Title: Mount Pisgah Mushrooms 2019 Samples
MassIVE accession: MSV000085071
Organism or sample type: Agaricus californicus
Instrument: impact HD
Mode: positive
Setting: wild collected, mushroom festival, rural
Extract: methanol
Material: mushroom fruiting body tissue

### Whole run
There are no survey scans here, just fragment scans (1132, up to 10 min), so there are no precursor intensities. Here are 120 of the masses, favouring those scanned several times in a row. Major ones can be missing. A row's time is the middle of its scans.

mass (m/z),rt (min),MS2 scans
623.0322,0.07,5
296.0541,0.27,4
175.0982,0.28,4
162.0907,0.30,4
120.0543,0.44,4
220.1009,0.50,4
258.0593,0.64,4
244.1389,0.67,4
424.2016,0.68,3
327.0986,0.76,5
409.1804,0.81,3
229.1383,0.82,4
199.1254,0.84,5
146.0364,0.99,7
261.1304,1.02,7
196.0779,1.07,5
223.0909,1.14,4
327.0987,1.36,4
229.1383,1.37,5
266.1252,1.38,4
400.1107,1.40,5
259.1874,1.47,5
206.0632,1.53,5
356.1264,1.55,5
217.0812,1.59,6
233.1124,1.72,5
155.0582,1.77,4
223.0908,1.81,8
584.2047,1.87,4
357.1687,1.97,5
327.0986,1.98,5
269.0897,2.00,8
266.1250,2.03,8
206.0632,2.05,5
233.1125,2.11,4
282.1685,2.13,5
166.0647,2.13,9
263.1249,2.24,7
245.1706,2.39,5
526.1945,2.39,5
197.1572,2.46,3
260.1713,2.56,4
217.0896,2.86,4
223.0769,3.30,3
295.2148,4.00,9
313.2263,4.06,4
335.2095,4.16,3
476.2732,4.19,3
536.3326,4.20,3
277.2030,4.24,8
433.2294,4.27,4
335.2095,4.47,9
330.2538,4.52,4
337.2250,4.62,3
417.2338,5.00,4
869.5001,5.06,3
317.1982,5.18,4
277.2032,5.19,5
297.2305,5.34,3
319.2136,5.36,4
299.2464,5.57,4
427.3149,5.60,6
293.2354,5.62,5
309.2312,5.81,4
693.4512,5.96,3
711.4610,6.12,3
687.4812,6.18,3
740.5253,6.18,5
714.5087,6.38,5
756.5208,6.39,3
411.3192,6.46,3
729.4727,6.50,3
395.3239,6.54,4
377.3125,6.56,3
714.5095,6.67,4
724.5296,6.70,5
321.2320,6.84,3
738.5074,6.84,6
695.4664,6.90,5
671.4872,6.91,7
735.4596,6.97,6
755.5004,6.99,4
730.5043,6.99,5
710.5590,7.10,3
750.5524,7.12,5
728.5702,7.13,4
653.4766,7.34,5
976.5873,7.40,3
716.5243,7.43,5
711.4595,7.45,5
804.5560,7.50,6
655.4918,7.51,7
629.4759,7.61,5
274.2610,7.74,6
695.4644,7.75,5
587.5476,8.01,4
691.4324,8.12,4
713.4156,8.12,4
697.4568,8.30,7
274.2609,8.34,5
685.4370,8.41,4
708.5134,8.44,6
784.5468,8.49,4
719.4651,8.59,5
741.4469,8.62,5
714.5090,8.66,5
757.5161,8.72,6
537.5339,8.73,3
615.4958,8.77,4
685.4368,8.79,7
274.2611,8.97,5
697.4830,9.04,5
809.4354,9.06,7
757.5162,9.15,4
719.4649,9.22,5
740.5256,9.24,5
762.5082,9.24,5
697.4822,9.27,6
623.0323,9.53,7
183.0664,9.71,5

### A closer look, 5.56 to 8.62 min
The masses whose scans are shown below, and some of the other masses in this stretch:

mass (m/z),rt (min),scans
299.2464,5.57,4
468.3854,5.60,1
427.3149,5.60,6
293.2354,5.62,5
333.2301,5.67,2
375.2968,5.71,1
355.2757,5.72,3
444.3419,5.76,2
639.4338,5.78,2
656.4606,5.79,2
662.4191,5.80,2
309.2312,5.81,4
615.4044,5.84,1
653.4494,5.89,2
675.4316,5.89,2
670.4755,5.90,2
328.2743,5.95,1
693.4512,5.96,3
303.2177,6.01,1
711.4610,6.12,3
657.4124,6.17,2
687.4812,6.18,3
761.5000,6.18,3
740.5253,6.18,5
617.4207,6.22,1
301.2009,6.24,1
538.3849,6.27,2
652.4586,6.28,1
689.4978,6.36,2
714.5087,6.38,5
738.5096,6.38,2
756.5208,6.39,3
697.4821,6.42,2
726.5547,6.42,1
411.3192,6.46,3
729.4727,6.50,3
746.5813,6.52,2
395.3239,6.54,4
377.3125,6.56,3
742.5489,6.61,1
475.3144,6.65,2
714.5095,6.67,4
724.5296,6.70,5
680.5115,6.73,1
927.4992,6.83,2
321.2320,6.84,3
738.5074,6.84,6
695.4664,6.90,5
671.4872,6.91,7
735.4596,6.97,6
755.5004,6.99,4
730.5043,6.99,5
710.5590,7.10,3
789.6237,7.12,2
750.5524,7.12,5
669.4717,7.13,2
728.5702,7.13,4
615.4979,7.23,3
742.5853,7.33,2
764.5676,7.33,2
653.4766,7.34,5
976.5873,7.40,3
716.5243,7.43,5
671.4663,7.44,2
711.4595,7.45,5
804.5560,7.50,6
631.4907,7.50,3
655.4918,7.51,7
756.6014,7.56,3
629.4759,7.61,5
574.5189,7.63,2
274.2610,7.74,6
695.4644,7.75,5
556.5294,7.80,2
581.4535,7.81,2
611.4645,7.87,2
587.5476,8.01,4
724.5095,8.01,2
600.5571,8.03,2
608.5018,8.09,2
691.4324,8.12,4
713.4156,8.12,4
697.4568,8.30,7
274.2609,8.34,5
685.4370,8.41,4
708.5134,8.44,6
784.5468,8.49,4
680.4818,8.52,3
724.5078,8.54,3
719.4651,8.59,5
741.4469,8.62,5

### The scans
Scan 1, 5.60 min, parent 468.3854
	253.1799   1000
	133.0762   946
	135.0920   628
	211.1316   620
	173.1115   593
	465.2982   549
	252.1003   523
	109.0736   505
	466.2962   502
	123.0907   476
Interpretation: Fragments with one fitting formula: 135.0920 C8H11N2+, 133.0762 C8H9N2+. No confident formula. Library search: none.

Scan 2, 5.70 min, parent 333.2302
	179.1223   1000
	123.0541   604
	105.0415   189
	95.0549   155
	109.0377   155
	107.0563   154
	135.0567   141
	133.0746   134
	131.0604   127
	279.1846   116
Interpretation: Fragments with one fitting formula: 131.0604 C8H7N2+. No confident formula. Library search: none.

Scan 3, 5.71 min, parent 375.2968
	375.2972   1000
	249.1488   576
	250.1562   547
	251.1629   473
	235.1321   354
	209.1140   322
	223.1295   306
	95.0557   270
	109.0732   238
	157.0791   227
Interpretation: No confident formula. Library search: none.

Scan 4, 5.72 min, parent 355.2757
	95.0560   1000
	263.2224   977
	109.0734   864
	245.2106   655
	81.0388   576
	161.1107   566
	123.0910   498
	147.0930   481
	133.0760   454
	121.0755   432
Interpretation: Fragments with one fitting formula: 133.0760 C8H9N2+, 123.0910 C7H11N2+, 121.0755 C7H9N2+. No confident formula. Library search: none.

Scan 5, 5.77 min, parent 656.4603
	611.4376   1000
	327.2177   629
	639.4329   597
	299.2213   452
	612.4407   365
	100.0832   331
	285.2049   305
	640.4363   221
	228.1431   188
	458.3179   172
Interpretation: Likely formula C33H58N4O8 ([M+NH4]+, ion C33H62N5O8+).
Peak formulas, by exact mass:
  639.4329: C33H59N4O8+ (NH3 lost)
  611.4376: C32H59N4O7+ (CH3NO lost)
  458.3179: C18H44N5O8+ (C15H18 lost)
  299.2213: C17H31O4+

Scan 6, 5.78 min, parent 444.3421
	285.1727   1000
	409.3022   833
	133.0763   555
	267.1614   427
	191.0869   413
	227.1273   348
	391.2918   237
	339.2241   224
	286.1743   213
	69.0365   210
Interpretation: Precursor loses H2O + NH3 to 409.3022. Fragments with one fitting formula: 133.0763 C8H9N2+. No confident formula. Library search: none.

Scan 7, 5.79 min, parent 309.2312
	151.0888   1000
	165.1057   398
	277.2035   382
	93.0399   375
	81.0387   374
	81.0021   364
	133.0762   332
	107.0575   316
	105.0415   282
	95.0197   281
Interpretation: Precursor loses CH4O to 277.2035. Fragments with one fitting formula: 133.0762 C8H9N2+. No confident formula. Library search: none.

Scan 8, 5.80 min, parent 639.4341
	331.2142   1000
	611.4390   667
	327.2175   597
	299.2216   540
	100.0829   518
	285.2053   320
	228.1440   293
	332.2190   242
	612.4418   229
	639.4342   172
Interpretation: Appears at about the same time as scan 5, and the two masses fit one molecule, C33H58N4O8, as [M+NH4]+ there and [M+H]+ here. That would make the ion C33H59N4O8+.
Peak formulas, by exact mass:
  639.4342: C33H59N4O8+ (precursor)
  611.4390: C32H59N4O7+ (CO lost)
  285.2053: C16H29O4+

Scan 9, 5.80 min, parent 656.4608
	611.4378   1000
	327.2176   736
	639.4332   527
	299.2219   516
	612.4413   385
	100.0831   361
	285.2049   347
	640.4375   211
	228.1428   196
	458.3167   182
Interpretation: Likely formula C33H58N4O8 ([M+NH4]+, ion C33H62N5O8+).
Peak formulas, by exact mass:
  639.4332: C33H59N4O8+ (NH3 lost)
  611.4378: C32H59N4O7+ (CH3NO lost)
  458.3167: C18H44N5O8+ (C15H18 lost)

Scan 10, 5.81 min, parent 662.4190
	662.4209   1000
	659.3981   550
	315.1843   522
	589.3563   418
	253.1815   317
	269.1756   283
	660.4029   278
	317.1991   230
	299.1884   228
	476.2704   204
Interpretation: Best ion formula, uncertain: C33H58N4NaO8+. The selected precursor is its M+1 isotope peak.

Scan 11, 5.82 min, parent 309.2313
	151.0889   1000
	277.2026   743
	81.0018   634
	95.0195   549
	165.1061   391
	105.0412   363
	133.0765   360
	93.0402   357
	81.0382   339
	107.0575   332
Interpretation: No confident formula. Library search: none.

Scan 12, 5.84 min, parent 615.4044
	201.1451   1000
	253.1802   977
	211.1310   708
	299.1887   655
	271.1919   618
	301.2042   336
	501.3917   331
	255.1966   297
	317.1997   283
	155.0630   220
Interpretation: No confident formula. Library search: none.

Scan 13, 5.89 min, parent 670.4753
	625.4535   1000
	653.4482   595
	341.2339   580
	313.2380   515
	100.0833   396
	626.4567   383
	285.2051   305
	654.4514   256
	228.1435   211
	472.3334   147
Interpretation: Likely formula C34H60N4O8 ([M+NH4]+, ion C34H64N5O8+).
Peak formulas, by exact mass:
  653.4482: C34H61N4O8+ (NH3 lost)
  625.4535: C33H61N4O7+ (CH3NO lost)
  472.3334: C19H46N5O8+ (C15H18 lost)
  285.2051: C16H29O4+

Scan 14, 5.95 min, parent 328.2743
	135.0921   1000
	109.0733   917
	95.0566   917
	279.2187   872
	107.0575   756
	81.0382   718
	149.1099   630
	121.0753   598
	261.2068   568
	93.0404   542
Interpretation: Fragments with one fitting formula: 135.0921 C8H11N2+, 121.0753 C7H9N2+. No confident formula. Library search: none.

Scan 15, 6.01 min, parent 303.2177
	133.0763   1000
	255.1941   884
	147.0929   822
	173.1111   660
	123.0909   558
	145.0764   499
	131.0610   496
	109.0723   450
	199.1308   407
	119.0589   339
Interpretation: Fragments with one fitting formula: 145.0764 C9H9N2+, 133.0763 C8H9N2+, 123.0909 C7H11N2+. No confident formula. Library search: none.

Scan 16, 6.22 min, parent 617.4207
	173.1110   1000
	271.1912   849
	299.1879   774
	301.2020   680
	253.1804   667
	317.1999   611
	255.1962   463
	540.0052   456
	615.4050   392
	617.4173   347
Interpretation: No confident formula. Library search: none.

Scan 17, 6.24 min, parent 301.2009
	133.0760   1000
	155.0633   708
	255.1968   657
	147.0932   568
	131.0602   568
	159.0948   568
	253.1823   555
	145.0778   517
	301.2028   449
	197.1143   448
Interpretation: Fragments with one fitting formula: 133.0760 C8H9N2+, 131.0602 C8H7N2+. No confident formula. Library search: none.

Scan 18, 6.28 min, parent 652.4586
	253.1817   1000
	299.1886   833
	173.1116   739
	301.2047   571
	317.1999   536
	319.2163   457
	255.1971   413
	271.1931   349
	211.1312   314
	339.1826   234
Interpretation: No confident formula. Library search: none.

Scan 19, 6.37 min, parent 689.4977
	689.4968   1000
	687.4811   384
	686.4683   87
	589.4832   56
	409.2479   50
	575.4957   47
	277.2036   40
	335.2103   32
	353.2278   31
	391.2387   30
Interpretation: Best ion formula, uncertain: C39H70NaO8+. This spectrum alone may not be enough to confirm it.

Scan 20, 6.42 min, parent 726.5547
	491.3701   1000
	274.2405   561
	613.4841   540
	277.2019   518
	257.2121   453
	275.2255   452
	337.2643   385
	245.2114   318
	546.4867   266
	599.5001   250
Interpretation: Best ion formula, uncertain: C41H76NO9+. A better scan would help confirm this.

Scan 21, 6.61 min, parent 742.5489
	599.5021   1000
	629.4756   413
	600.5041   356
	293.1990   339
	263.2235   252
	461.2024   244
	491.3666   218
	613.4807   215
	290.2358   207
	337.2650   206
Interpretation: No confident formula. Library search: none.

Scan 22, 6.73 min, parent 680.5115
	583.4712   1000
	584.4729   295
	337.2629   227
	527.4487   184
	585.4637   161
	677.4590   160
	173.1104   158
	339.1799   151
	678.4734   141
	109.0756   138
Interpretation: Fragments with one fitting formula: 109.0756 C6H9N2+. No confident formula. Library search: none.

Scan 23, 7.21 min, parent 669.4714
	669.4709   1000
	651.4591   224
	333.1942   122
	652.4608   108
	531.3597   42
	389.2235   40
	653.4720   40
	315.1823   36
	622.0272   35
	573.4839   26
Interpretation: Precursor loses H2O to 651.4591. No confident formula. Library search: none.

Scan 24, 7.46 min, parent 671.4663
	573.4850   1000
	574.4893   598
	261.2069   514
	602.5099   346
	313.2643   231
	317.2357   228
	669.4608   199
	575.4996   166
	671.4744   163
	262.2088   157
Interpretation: Likely formula C37H67O8P ([M+H]+, ion C37H68O8P+).

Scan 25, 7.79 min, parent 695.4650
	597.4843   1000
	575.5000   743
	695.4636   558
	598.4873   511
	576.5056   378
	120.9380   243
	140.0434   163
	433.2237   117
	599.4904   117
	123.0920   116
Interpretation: Probably PA 34:2, C37H69O8P, as [M+Na]+.
Peak formulas, by exact mass:
  695.4636: C37H69NaO8P+ (precursor)
  597.4843: C37H66NaO4+ (H3PO4 lost)
  575.5000: C35H68NaO4+ (C2HO4P lost)

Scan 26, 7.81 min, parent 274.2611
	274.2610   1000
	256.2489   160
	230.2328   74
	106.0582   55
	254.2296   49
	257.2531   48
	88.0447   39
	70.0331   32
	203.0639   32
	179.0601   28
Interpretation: Precursor loses H2O to 256.2489. No confident formula. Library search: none.

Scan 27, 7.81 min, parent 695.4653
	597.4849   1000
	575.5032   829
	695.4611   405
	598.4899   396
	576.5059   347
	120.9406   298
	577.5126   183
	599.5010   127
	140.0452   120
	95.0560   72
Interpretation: Probably PA 34:2, C37H69O8P, as [M+Na]+.
Peak formulas, by exact mass:
  599.5010: C37H68NaO4+ (HO4P lost)
  597.4849: C37H66NaO4+ (H3PO4 lost)
  575.5032: C35H68NaO4+ (C2HO4P lost)

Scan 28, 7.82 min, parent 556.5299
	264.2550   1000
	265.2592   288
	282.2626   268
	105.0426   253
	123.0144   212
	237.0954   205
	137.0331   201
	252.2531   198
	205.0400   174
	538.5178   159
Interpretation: Best ion formula, uncertain: C34H70NO4+. Much of the strong signal is not assigned to this ion.

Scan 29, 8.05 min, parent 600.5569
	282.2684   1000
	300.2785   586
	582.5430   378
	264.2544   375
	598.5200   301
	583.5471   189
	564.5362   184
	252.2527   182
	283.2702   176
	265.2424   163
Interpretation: Precursor loses H2O to 582.5430, 2 H2O to 564.5362. No confident formula. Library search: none.

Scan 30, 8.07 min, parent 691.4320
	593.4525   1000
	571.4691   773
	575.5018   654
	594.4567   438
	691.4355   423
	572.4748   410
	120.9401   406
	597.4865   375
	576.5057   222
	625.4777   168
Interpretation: Likely formula C37H65O8P ([M+Na]+, ion C37H65NaO8P+).

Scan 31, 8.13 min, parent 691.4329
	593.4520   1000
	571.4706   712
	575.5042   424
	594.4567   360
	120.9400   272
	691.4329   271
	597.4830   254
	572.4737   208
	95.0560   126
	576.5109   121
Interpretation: Likely formula C37H65O8P ([M+Na]+, ion C37H65NaO8P+).

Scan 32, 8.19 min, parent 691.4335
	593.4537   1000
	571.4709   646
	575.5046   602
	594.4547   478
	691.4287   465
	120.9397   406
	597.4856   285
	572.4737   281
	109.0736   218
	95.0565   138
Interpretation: Likely formula C37H65O8P ([M+Na]+, ion C37H65NaO8P+).

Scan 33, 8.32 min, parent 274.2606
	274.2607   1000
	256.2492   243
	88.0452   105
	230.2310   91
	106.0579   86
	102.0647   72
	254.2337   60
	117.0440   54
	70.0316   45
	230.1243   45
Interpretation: Precursor loses H2O to 256.2492. No confident formula. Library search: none.

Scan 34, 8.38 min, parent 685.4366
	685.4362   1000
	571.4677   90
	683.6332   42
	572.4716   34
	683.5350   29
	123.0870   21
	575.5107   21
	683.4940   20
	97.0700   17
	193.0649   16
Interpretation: Best ion formula, uncertain: C42H63NaO4P+. This ion alone may not settle the call.

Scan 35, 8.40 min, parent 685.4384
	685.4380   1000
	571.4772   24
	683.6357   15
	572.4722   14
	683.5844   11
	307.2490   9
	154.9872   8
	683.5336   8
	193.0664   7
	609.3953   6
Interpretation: Best ion formula, uncertain: C42H63NaO4P+. This ion alone may not settle the call.

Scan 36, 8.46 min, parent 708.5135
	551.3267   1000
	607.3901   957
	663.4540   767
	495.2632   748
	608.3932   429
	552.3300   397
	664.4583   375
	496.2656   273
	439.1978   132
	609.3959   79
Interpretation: Precursor loses C2H7N to 663.4540. Ranked ion formulas (unconfirmed): C44H71NO4P+, score 0.08. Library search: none.

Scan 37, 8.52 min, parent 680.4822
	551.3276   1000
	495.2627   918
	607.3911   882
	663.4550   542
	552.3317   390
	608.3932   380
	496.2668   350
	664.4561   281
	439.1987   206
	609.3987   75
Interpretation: Likely Tris(2,4-di-tert-butylphenyl)phosphate, CC(C)(C)c1ccc(OP(=O)(Oc2ccc(C(C)(C)C)cc2C(C)(C)C)Oc2ccc(C(C)(C)C)cc2C(C)(C)C)c(C(C)(C)C)c1 (C42H63O4P, [M+NH4]+).

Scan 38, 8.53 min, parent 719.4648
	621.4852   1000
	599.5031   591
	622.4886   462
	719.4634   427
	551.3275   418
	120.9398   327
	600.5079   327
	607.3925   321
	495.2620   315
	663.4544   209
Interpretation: Best ion formula, uncertain: C39H69NaO8P+.

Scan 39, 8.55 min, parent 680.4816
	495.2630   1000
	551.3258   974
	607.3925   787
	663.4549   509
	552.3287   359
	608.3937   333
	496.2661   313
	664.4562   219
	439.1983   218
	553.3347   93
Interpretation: Best ion formula, uncertain: C42H67NO4P+.

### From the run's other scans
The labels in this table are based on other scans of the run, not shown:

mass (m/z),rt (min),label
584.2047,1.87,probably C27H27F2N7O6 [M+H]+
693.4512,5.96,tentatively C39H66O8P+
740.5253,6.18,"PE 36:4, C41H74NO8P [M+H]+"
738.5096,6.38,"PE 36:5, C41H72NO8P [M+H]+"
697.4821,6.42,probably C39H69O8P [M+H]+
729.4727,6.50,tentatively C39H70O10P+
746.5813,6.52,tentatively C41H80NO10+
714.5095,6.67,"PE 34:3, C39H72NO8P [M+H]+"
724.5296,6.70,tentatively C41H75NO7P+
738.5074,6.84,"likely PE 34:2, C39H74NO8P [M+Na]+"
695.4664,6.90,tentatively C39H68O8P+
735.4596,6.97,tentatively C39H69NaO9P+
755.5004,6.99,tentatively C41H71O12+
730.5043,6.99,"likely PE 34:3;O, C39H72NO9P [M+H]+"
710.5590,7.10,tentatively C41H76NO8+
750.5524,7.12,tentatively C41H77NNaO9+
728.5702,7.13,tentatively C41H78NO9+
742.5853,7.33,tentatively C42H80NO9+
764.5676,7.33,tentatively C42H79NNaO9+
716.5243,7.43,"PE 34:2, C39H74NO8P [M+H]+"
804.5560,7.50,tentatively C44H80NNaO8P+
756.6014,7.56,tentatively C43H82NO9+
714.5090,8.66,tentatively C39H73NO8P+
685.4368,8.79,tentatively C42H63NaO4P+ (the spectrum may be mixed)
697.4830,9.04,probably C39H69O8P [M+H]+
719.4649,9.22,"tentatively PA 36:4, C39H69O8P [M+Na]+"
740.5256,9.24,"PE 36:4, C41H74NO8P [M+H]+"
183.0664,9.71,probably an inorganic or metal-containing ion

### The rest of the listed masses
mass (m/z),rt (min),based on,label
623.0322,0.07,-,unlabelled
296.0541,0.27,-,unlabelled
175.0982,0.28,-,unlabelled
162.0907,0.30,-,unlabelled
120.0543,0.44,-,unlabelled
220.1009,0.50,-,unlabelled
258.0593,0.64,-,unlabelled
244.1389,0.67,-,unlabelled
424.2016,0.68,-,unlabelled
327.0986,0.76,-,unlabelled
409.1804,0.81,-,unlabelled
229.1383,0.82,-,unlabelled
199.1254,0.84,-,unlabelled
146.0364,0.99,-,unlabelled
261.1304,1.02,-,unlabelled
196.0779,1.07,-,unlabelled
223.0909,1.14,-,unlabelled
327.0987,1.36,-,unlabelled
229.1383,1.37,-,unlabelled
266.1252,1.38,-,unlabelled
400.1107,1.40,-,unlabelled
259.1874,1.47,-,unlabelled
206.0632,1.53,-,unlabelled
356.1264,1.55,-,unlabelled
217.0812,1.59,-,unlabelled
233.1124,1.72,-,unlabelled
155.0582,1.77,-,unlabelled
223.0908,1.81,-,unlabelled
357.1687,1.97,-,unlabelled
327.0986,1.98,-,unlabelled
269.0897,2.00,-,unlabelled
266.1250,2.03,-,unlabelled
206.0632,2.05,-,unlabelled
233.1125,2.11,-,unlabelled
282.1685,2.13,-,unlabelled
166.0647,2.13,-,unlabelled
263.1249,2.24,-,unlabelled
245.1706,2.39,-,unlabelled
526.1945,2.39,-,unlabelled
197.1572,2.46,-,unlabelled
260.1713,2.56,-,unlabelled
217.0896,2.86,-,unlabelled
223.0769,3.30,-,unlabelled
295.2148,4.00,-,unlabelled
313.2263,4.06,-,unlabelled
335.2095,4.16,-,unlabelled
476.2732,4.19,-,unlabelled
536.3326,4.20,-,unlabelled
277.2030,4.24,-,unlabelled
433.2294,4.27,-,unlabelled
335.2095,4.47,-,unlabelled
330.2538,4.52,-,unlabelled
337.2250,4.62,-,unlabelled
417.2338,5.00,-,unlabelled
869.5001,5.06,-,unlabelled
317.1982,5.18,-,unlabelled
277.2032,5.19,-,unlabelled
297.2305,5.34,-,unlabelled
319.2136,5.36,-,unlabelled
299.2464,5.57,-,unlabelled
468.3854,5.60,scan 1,unlabelled
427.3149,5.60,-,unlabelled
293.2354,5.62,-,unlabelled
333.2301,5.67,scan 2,unlabelled
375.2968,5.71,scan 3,unlabelled
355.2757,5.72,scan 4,unlabelled
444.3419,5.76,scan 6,unlabelled
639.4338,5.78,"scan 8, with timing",probably [M+H]+ of the molecule that gives 656.4606 (C33H58N4O8)
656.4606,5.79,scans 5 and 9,probably C33H58N4O8 [M+NH4]+
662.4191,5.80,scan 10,perhaps an isotope peak of C33H58N4NaO8+
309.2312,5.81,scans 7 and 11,unlabelled
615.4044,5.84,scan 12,unlabelled
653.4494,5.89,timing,probably [M+H]+ of the molecule that gives 670.4755 (C34H60N4O8)
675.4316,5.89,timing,probably [M+Na]+ of the molecule that gives 670.4755 (C34H60N4O8)
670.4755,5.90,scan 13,probably C34H60N4O8 [M+NH4]+
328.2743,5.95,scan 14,unlabelled
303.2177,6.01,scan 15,unlabelled
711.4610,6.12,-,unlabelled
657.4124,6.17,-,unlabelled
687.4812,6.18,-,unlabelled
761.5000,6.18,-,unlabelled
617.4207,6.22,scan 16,unlabelled
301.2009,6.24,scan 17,unlabelled
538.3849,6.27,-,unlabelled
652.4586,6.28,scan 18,unlabelled
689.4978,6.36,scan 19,tentatively C39H70NaO8+
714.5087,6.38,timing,probably [M+NH4]+ of the molecule that gives 697.4821 (C39H69O8P)
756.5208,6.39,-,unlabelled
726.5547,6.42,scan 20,tentatively C41H76NO9+
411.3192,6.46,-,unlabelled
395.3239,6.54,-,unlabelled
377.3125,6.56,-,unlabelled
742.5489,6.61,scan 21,unlabelled
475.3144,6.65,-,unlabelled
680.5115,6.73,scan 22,unlabelled
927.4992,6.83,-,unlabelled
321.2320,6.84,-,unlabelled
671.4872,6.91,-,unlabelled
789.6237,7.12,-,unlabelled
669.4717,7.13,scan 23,unlabelled
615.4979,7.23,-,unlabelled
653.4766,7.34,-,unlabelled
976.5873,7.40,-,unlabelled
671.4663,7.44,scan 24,probably C37H67O8P [M+H]+
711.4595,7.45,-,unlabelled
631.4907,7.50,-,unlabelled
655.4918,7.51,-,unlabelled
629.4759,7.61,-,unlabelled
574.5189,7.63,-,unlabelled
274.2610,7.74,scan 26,unlabelled
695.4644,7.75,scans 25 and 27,"likely PA 34:2, C37H69O8P [M+Na]+"
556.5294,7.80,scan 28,tentatively C34H70NO4+ (the spectrum may be mixed)
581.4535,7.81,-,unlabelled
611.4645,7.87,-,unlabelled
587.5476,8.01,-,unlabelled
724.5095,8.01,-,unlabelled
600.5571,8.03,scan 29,unlabelled
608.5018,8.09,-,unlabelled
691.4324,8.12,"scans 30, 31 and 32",probably C37H65O8P [M+Na]+
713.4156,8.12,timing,probably [M+2Na-H]+ of the molecule that gives 691.4324 (C37H65O8P)
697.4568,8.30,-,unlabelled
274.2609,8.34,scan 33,unlabelled
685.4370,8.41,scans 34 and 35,tentatively C42H63NaO4P+
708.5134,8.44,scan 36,unlabelled
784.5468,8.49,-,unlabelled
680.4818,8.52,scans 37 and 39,"likely Tris(2,4-di-tert-butylphenyl)phosphate, C42H63O4P [M+NH4]+, usually a lab contaminant"
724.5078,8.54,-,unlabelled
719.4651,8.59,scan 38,tentatively C39H69NaO8P+
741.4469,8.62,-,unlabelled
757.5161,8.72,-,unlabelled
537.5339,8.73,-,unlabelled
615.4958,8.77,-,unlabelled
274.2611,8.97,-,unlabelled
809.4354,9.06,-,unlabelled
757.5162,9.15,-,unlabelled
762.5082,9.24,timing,probably [M+Na]+ of the molecule that gives 740.5256 (PE 36:4)
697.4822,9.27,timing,probably [M+H]+ of the molecule that gives 719.4649 (tentatively PA 36:4)
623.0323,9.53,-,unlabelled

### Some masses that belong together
- At 5.79 min, 2 masses probably come from one molecule, C33H58N4O8: 656.4606 [M+NH4]+ and 639.4338 [M+H]+.
- At 5.90 min, 3 masses probably come from one molecule, C34H60N4O8: 670.4755 [M+NH4]+, 653.4494 [M+H]+ and 675.4316 [M+Na]+.
- At 6.42 min, 2 masses probably come from one molecule, C39H69O8P: 697.4821 [M+H]+ and 714.5087 [M+NH4]+.
- At 8.12 min, 2 masses probably come from one molecule, C37H65O8P: 691.4324 [M+Na]+ and 713.4156 [M+2Na-H]+.
- At 9.22 min, 2 masses probably come from one molecule, tentatively PA 36:4 (C39H69O8P): 719.4649 [M+Na]+ and 697.4822 [M+H]+.
- At 9.24 min, 2 masses probably come from one molecule, PE 36:4 (C41H74NO8P): 740.5256 [M+H]+ and 762.5082 [M+Na]+.